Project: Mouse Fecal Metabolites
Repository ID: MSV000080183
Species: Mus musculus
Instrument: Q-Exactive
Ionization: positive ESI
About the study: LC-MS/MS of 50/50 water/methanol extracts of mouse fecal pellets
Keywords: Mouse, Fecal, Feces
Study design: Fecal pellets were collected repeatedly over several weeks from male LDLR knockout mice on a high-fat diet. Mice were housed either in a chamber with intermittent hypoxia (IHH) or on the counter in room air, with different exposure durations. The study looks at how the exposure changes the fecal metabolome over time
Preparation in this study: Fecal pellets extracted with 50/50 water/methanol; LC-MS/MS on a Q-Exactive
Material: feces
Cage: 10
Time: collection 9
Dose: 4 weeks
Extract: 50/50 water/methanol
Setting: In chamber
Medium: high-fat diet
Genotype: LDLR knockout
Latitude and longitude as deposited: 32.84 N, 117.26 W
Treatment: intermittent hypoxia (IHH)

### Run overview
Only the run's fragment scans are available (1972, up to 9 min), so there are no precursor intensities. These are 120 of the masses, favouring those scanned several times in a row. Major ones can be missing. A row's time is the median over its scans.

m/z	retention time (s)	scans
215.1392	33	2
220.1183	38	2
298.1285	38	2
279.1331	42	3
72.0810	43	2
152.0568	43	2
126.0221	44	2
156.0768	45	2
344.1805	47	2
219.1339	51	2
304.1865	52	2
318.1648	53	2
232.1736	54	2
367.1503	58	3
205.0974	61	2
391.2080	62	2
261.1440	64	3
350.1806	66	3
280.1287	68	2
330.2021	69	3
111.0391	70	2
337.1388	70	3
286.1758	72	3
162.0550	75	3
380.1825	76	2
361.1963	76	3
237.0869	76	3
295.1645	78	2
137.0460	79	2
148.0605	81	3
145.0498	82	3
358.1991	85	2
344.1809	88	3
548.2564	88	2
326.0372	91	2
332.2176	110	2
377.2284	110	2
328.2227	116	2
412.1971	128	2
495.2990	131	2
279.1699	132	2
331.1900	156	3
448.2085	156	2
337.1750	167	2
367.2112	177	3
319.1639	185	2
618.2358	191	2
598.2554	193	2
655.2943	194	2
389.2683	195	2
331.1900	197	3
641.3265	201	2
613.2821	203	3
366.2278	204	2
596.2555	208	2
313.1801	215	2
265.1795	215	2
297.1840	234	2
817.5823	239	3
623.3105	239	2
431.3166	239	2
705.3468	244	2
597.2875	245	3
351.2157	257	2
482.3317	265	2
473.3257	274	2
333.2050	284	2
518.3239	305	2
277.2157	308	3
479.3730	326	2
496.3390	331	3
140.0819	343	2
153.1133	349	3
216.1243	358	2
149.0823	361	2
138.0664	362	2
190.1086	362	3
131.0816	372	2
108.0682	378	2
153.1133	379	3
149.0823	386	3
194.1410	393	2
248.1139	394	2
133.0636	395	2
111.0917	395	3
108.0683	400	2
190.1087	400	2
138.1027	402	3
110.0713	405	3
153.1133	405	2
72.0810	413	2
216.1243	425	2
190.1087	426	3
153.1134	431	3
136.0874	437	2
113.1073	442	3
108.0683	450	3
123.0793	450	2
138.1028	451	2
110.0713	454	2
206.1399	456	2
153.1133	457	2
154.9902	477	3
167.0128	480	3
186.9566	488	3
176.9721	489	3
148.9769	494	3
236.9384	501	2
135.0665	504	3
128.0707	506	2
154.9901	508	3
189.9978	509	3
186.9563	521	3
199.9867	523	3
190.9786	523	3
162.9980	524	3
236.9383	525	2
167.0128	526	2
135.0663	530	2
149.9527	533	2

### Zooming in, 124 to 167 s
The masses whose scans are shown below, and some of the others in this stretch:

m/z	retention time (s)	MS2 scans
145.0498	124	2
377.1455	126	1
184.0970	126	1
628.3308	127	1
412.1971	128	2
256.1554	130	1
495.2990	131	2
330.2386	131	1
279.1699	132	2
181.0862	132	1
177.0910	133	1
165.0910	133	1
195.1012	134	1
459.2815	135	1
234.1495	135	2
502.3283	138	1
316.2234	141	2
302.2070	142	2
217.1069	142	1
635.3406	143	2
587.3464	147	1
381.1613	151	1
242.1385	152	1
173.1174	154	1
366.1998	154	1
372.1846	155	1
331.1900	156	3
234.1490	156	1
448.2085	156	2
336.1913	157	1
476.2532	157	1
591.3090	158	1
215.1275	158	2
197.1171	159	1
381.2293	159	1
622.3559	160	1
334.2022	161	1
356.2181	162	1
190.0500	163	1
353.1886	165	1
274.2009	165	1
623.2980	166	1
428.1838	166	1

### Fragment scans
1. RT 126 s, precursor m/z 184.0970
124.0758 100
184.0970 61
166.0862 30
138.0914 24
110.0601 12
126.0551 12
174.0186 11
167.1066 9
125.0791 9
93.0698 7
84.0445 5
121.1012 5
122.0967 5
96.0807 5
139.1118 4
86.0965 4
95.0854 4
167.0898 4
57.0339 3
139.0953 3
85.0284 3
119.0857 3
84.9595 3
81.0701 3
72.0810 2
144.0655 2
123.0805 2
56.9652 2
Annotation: C9H14NO3+; most likely C9H13NO3 as [M+H]+. No structure assigned.
Structure candidates for C9H13NO3 [M+H]+, most likely first:
CC1(C)OC(=O)C2C(=O)NCCC21 (0.07)
O=C(O)CC12CCCN1C(=O)CC2 (in silico) (0.04)
not listed (0.89)
Assigned peaks:
184.0970: C9H14NO3+ precursor
166.0862: C9H12NO2+ (H2O lost)
138.0914: C8H12NO+ (CH2O2 lost)
126.0551: C6H8NO2+ (C3H6O lost)
124.0758: C7H10NO+ (C2H4O2 lost)
122.0967: C8H12N+ (CH2O3 lost)
110.0601: C6H8NO+ (C3H6O2 lost)
96.0807: C6H10N+ (C3H4O3 lost)
93.0698: C7H9+ (C2H5NO3 lost)
84.0445: C4H6NO+ (C5H8O2 lost)

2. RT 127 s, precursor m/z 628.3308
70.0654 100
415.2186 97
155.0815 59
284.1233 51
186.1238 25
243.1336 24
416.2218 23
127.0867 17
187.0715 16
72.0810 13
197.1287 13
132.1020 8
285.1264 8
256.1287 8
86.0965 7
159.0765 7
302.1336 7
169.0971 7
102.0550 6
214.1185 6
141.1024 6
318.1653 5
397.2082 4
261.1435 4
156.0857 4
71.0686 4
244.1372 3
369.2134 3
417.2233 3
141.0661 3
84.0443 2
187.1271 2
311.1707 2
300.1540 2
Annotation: C27H46N7O10+; most likely C27H45N7O10 as [M+H]+. No structure assigned.
Assigned peaks:
415.2186: C18H31N4O7+
302.1336: C12H20N3O6+
261.1435: C11H21N2O5+
214.1185: C9H16N3O3+
197.1287: C10H17N2O2+
186.1238: C8H16N3O2+
169.0971: C8H13N2O2+
159.0765: C6H11N2O3+
155.0815: C7H11N2O2+
141.1024: C7H13N2O+
132.1020: C6H14NO2+
127.0867: C6H11N2O+
102.0550: C4H8NO2+
86.0965: C5H12N+
72.0810: C4H10N+
70.0654: C4H8N+

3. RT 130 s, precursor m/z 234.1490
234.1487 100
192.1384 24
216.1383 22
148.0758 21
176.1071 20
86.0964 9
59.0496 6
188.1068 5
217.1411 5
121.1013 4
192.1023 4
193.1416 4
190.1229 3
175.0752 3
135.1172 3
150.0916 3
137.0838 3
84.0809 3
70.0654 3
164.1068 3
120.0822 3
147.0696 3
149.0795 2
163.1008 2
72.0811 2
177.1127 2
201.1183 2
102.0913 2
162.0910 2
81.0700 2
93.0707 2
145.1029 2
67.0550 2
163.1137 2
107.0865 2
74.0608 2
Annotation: Composition C14H20NO2+; not identified further.
Assigned peaks:
234.1487: C14H20NO2+ precursor
216.1383: C14H18NO+ (H2O lost)
192.1384: C12H18NO+ (C2H2O lost)
192.1023: C11H14NO2+ (C3H6 lost)
190.1229: C12H16NO+ (C2H4O lost)
188.1068: C12H14NO+ (C2H6O lost)
176.1071: C11H14NO+ (C3H6O lost)
175.0752: C11H11O2+ (C3H9N lost)
164.1068: C10H14NO+ (C4H6O lost)
162.0910: C10H12NO+ (C4H8O lost)
150.0916: C9H12NO+ (C5H8O lost)
148.0758: C9H10NO+ (C5H10O lost)
135.1172: C10H15+ (C4H5NO2 lost)
121.1013: C9H13+ (C5H7NO2 lost)
107.0865: C8H11+ (C6H9NO2 lost)
102.0913: C5H12NO+ (C9H8O lost)
93.0707: C7H9+ (C7H11NO2 lost)
86.0964: C5H12N+ (C9H8O2 lost)
84.0809: C5H10N+ (C9H10O2 lost)
81.0700: C6H9+ (C8H11NO2 lost)
74.0608: C3H8NO+ (C11H12O lost)
72.0811: C4H10N+ (C10H10O2 lost)
70.0654: C4H8N+ (C10H12O2 lost)
67.0550: C5H7+ (C9H13NO2 lost)
59.0496: C3H7O+ (C11H13NO lost)

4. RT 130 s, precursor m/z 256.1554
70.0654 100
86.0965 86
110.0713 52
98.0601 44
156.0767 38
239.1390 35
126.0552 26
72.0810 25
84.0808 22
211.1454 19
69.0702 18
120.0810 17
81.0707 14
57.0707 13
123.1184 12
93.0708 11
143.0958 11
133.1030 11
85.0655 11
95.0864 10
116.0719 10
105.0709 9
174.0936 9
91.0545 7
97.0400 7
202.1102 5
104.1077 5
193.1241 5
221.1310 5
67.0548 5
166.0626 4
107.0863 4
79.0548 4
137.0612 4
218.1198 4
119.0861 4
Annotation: Ion formula probably C13H22NO4+. This ion alone may not settle the call.
Assigned peaks:
126.0552: C6H8NO2+ (C7H14O2 lost)
120.0810: C8H10N+ (C5H12O4 lost)
116.0719: C5H10NO2+ (C8H12O2 lost)
107.0863: C8H11+ (C5H11NO4 lost)
105.0709: C8H9+ (C5H13NO4 lost)
104.1077: C5H14NO+ (C8H8O3 lost)
98.0601: C5H8NO+ (C8H14O3 lost)
95.0864: C7H11+ (C6H11NO4 lost)
93.0708: C7H9+ (C6H13NO4 lost)
91.0545: C7H7+ (C6H15NO4 lost)
86.0965: C5H12N+ (C8H10O4 lost)
85.0655: C5H9O+ (C8H13NO3 lost)
84.0808: C5H10N+ (C8H12O4 lost)
81.0707: C6H9+ (C7H13NO4 lost)
79.0548: C6H7+ (C7H15NO4 lost)
72.0810: C4H10N+ (C9H12O4 lost)
70.0654: C4H8N+ (C9H14O4 lost)
69.0702: C5H9+ (C8H13NO4 lost)
67.0548: C5H7+ (C8H15NO4 lost)
57.0707: C4H9+ (C9H13NO4 lost)

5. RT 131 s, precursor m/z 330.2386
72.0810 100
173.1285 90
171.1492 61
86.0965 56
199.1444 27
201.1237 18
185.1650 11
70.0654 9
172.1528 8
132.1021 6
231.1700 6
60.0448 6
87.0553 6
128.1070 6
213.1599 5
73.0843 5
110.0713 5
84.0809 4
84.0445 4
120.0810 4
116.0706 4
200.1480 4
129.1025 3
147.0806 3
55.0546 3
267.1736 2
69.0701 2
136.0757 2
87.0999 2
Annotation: C16H32N3O4+; most likely C16H31N3O4 as [M+H]+. No structure assigned.
Assigned peaks:
231.1700: C11H23N2O3+ (C5H9NO lost)
213.1599: C11H21N2O2+ (C5H11NO2 lost)
201.1237: C9H17N2O3+ (C7H15NO lost)
199.1444: C10H19N2O2+ (C6H13NO2 lost)
185.1650: C10H21N2O+ (C6H11NO3 lost)
173.1285: C8H17N2O2+ (C8H15NO2 lost)
171.1492: C9H19N2O+ (C7H13NO3 lost)
132.1021: C6H14NO2+ (C10H18N2O2 lost)
128.1070: C7H14NO+
110.0713: C5H8N3+
87.0553: C3H7N2O+
86.0965: C5H12N+
84.0809: C5H10N+
84.0445: C4H6NO+
72.0810: C4H10N+
70.0654: C4H8N+
60.0448: C2H6NO+

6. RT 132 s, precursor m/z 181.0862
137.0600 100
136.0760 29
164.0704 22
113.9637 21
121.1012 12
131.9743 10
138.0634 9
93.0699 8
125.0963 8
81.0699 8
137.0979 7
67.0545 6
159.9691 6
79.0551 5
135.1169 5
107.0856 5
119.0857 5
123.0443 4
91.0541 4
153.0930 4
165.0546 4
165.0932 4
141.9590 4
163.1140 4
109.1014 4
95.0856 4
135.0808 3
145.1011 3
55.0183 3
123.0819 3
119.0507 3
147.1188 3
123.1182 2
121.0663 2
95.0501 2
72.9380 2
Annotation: C10H13O3+; most likely C10H12O3 as [M+H]+. No structure assigned. Likely class: Phenols.
Assigned peaks:
137.0600: C8H9O2+ (C2H4O lost)
125.0963: C8H13O+ (C2O2 lost)
123.0443: C7H7O2+ (C3H6O lost)
119.0857: C9H11+ (CH2O3 lost)
107.0856: C8H11+ (C2H2O3 lost)
93.0699: C7H9+ (C3H4O3 lost)
91.0541: C7H7+ (C3H6O3 lost)
81.0699: C6H9+ (C4H4O3 lost)
79.0551: C6H7+ (C4H6O3 lost)
67.0545: C5H7+ (C5H6O3 lost)

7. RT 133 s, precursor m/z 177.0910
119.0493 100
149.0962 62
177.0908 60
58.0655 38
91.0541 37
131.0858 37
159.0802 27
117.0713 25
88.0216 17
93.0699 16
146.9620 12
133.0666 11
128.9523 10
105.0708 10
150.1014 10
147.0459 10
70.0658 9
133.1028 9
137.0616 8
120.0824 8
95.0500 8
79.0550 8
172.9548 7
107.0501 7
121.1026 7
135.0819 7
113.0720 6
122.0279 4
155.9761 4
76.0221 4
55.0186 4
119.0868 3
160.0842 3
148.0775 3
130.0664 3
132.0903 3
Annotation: Composition C11H13O2+; not identified further.
Assigned peaks:
177.0908: C11H13O2+ precursor
159.0802: C11H11O+ (H2O lost)
149.0962: C10H13O+ (CO lost)
131.0858: C10H11+ (CH2O2 lost)
119.0493: C8H7O+ (C3H6O lost)
107.0501: C7H7O+ (C4H6O lost)
105.0708: C8H9+ (C3H4O2 lost)
95.0500: C6H7O+ (C5H6O lost)
93.0699: C7H9+ (C4H4O2 lost)
91.0541: C7H7+ (C4H6O2 lost)
79.0550: C6H7+ (C5H6O2 lost)

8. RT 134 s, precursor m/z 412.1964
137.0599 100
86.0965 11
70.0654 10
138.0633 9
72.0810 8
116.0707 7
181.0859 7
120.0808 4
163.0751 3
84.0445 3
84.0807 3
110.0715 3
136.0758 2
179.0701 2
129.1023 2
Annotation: C20H30NO8+; most likely C20H26O8 as [M+NH4]+. No structure assigned. This scan alone may not settle the call.
Assigned peaks:
181.0859: C10H13O3+
137.0599: C8H9O2+

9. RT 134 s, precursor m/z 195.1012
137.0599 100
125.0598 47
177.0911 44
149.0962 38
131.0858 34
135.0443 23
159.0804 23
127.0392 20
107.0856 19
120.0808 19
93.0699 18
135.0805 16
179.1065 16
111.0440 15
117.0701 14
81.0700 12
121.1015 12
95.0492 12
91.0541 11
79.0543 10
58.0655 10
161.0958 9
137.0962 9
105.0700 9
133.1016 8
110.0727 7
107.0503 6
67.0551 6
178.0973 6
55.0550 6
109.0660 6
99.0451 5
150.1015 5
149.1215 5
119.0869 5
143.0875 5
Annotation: The ion is best explained as C11H15O3+.
Assigned peaks:
177.0911: C11H13O2+ (H2O lost)
159.0804: C11H11O+ (2 H2O lost)
149.0962: C10H13O+ (CH2O2 lost)
137.0962: C9H13O+ (C2H2O2 lost)
137.0599: C8H9O2+ (C3H6O lost)
135.0805: C9H11O+ (C2H4O2 lost)
135.0443: C8H7O2+ (C3H8O lost)
133.1016: C10H13+ (CH2O3 lost)
131.0858: C10H11+ (CH2O2 + H2O lost)
127.0392: C6H7O3+ (C5H8 lost)
125.0598: C7H9O2+ (C4H6O lost)
121.1015: C9H13+ (C2H2O3 lost)
119.0869: C9H11+ (C2H4O3 lost)
117.0701: C9H9+ (C2H6O3 lost)
111.0440: C6H7O2+ (C5H8O lost)
109.0660: C7H9O+ (C4H6O2 lost)
107.0856: C8H11+ (C3H4O3 lost)
107.0503: C7H7O+ (C4H8O2 lost)
105.0700: C8H9+ (C3H6O3 lost)
99.0451: C5H7O2+ (C6H8O lost)
95.0492: C6H7O+ (C5H8O2 lost)
93.0699: C7H9+ (C4H6O3 lost)
91.0541: C7H7+ (C4H8O3 lost)
81.0700: C6H9+ (C5H6O3 lost)
79.0543: C6H7+ (C5H8O3 lost)
67.0551: C5H7+ (C6H8O3 lost)
55.0550: C4H7+ (C7H8O3 lost)

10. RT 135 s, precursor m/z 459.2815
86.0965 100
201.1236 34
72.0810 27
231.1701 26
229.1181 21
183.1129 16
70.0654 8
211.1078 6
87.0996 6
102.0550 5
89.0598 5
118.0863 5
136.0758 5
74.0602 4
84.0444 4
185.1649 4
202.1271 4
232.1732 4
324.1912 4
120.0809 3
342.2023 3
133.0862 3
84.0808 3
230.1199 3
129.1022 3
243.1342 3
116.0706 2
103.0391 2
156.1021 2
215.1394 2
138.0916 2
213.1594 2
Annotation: C21H39N4O7+; most likely C21H38N4O7 as [M+H]+. No structure assigned.
Structure candidates for C21H38N4O7 [M+H]+, most likely first:
CC(C)CC(NC(=O)C(NC(=O)C(N)CCC(=O)O)C(C)C)C(=O)NC(C(=O)O)C(C)C (in silico) (0.16)
not listed (0.84)
Assigned peaks:
231.1701: C11H23N2O3+
229.1181: C10H17N2O4+
211.1078: C10H15N2O3+
201.1236: C9H17N2O3+
185.1649: C10H21N2O+
183.1129: C9H15N2O2+
136.0758: C8H10NO+
118.0863: C5H12NO2+
102.0550: C4H8NO2+
89.0598: C4H9O2+
86.0965: C5H12N+
84.0444: C4H6NO+
74.0602: C3H8NO+
72.0810: C4H10N+
70.0654: C4H8N+

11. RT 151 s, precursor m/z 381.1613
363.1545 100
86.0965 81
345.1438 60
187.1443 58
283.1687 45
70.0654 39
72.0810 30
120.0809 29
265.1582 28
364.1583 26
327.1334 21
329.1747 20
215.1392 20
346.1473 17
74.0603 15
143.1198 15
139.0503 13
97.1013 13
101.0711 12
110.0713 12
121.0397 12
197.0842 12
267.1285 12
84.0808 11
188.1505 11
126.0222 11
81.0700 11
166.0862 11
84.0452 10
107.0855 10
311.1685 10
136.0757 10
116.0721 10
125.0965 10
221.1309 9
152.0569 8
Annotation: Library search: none. Formula: undetermined. Fragments with one fitting formula: 120.0809 C8H10N+, 107.0855 C8H11+, 101.0711 C4H9N2O+, 97.1013 C7H13+, 86.0965 C5H12N+, 84.0808 C5H10N+, 84.0452 C4H6NO+, 81.0700 C6H9+, 74.0603 C3H8NO+, 72.0810 C4H10N+, 70.0654 C4H8N+. Often a marker: 120.0809 (phenylalanine immonium), 86.0965 (leucine or isoleucine immonium), 70.0654 (proline immonium); isomers are possible.

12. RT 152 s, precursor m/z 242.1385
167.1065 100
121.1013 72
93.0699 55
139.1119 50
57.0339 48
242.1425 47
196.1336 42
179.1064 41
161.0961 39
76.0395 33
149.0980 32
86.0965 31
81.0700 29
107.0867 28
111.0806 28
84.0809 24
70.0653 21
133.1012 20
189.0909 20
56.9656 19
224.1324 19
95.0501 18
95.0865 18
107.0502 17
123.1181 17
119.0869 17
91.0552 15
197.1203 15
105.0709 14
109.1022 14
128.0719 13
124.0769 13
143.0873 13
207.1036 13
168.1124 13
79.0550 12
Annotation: Composition C12H20NO4+; not identified further.
Assigned peaks:
196.1336: C11H18NO2+ (CH2O2 lost)
189.0909: C12H13O2+ (2 H2O + NH3 lost)
179.1064: C11H15O2+ (CH5NO2 lost)
167.1065: C10H15O2+ (C2H5NO2 lost)
161.0961: C11H13O+
139.1119: C9H15O+ (C3H5NO3 lost)
133.1012: C10H13+ (C2H7NO4 lost)
128.0719: C6H10NO2+ (C6H10O2 lost)
124.0769: C7H10NO+ (C5H10O3 lost)
123.1181: C9H15+ (C3H5NO4 lost)
121.1013: C9H13+ (C3H7NO4 lost)
111.0806: C7H11O+ (C5H9NO3 lost)
109.1022: C8H13+ (C4H7NO4 lost)
107.0867: C8H11+ (C4H9NO4 lost)
107.0502: C7H7O+ (C5H13NO3 lost)
105.0709: C8H9+ (C4H11NO4 lost)
95.0865: C7H11+ (C5H9NO4 lost)
95.0501: C6H7O+ (C6H13NO3 lost)
93.0699: C7H9+ (C5H11NO4 lost)
91.0552: C7H7+ (C5H13NO4 lost)
86.0965: C5H12N+ (C7H8O4 lost)
84.0809: C5H10N+ (C7H10O4 lost)
81.0700: C6H9+ (C6H11NO4 lost)
79.0550: C6H7+ (C6H13NO4 lost)
76.0395: C2H6NO2+ (C10H14O2 lost)
70.0653: C4H8N+ (C8H12O4 lost)
57.0339: C3H5O+ (C9H15NO3 lost)

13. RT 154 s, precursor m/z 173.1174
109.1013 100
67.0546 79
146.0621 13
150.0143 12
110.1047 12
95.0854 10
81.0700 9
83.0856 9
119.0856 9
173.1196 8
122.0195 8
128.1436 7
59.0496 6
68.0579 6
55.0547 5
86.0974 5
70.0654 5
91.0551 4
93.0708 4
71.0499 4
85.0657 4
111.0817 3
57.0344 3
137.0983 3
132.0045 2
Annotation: C9H17O3+; most likely C9H16O3 as [M+H]+. No structure assigned.
Assigned peaks:
119.0856: C9H11+ (3 H2O lost)
109.1013: C8H13+ (CH2O2 + H2O lost)
95.0854: C7H11+ (C2H6O3 lost)
93.0708: C7H9+
91.0551: C7H7+
83.0856: C6H11+ (C3H6O3 lost)
81.0700: C6H9+ (C3H8O3 lost)
67.0546: C5H7+ (C4H10O3 lost)
59.0496: C3H7O+ (C6H10O2 lost)
55.0547: C4H7+ (C5H10O3 lost)

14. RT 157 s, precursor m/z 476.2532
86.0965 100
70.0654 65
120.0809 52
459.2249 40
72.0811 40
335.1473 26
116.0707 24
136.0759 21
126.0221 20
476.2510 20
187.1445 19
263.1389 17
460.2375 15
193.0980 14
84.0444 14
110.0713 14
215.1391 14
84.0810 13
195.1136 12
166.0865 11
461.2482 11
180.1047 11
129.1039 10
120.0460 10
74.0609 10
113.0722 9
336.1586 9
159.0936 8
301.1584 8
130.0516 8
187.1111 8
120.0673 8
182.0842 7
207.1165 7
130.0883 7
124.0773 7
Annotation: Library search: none. Formula candidates: C28H34N3O4+ 0.58. Assuming C28H34N3O4+: fragment formulas: 459.2249 C28H31N2O4+, 336.1586 C21H22NO3+, 301.1584 C22H21O+, 263.1389 C14H19N2O3+, 215.1391 C10H19N2O3+, 207.1165 C16H15+, 195.1136 C10H15N2O2+, 193.0980 C10H13N2O2+, 187.1445 C9H19N2O2+, 187.1111 C13H15O+, 166.0865 C9H12NO2+, 136.0759 C8H10NO+, 120.0809 C8H10N+, 116.0707 C5H10NO2+, 113.0722 C5H9N2O+, 110.0713 C5H8N3+, 86.0965 C5H12N+, 84.0810 C5H10N+, 84.0444 C4H6NO+, 74.0609 C3H8NO+, 72.0811 C4H10N+, 70.0654 C4H8N+. Precursor loses NH3 to 459.2249.

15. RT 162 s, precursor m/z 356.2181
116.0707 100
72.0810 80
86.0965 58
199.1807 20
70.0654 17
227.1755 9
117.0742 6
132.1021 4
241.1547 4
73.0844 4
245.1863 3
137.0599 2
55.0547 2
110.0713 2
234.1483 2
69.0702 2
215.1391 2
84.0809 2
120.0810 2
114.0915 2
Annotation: C17H30N3O5+; most likely C17H29N3O5 as [M+H]+. No structure assigned.
Structure candidates for C17H29N3O5 [M+H]+, most likely first:
CC(C)CC(NC=O)C(=O)NC(C(=O)N1CCCC1C(=O)O)C(C)C (in silico) (0.06)
CCC(C)C(NC=O)C(=O)NC(C(=O)N1CCCC1C(=O)O)C(C)C (in silico) (0.04)
not listed (0.90)
Assigned peaks:
227.1755: C12H23N2O2+ (C5H7NO3 lost)
199.1807: C11H23N2O+ (C6H7NO4 lost)
116.0707: C5H10NO2+
86.0965: C5H12N+
72.0810: C4H10N+
70.0654: C4H8N+

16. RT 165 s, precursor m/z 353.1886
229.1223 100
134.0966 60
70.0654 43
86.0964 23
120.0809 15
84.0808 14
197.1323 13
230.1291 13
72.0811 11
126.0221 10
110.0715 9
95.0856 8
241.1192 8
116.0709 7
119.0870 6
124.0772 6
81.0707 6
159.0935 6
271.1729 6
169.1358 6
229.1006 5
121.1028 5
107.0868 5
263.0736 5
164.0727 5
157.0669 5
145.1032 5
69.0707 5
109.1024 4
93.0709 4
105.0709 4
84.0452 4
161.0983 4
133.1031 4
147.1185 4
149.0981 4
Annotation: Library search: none. Formula: undetermined. Fragments with one fitting formula: 134.0966 C9H12N+, 120.0809 C8H10N+, 116.0709 C5H10NO2+, 107.0868 C8H11+, 95.0856 C7H11+, 86.0964 C5H12N+, 84.0808 C5H10N+, 81.0707 C6H9+, 72.0811 C4H10N+, 70.0654 C4H8N+. Often a marker: 86.0964 (leucine or isoleucine immonium), 70.0654 (proline immonium); isomers are possible.

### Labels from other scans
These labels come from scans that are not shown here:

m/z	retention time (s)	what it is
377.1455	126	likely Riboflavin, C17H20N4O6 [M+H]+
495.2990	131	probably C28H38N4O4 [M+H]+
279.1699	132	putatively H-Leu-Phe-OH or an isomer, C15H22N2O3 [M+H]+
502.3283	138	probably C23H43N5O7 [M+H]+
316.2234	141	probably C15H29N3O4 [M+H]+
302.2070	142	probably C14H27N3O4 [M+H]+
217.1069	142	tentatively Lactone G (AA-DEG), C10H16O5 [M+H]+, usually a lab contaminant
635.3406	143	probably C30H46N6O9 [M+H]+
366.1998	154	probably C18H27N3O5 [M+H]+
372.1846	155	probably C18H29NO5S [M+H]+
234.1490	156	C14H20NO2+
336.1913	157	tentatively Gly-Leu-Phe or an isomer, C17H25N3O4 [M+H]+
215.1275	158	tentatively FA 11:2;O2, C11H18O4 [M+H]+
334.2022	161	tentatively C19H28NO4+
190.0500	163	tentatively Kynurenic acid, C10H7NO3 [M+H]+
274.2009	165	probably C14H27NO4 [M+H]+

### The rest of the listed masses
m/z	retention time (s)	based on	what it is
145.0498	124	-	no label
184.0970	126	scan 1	probably C9H13NO3 [M+H]+
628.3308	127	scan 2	probably C27H45N7O10 [M+H]+
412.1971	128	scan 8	probably C20H26O8 [M+NH4]+
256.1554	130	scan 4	tentatively C13H22NO4+
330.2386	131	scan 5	probably C16H31N3O4 [M+H]+
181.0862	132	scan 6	probably C10H12O3 [M+H]+
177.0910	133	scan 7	C11H13O2+
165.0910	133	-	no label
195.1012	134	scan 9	C11H15O3+
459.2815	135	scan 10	probably C21H38N4O7 [M+H]+
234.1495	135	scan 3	C14H20NO2+
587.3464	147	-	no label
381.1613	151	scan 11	no label
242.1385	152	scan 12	C12H20NO4+
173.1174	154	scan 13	probably C9H16O3 [M+H]+
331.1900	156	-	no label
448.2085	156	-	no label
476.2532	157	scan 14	no label
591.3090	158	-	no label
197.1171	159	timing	probably [M+H-H2O]+ of the molecule that gives 215.1275 (tentatively FA 11:2;O2)
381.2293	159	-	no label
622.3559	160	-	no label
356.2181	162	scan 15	probably C17H29N3O5 [M+H]+
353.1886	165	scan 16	no label
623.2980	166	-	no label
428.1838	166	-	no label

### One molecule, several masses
- At 158 s, 2 masses probably come from one molecule, tentatively FA 11:2;O2 (C11H18O4): 215.1275 [M+H]+ and 197.1171 [M+H-H2O]+.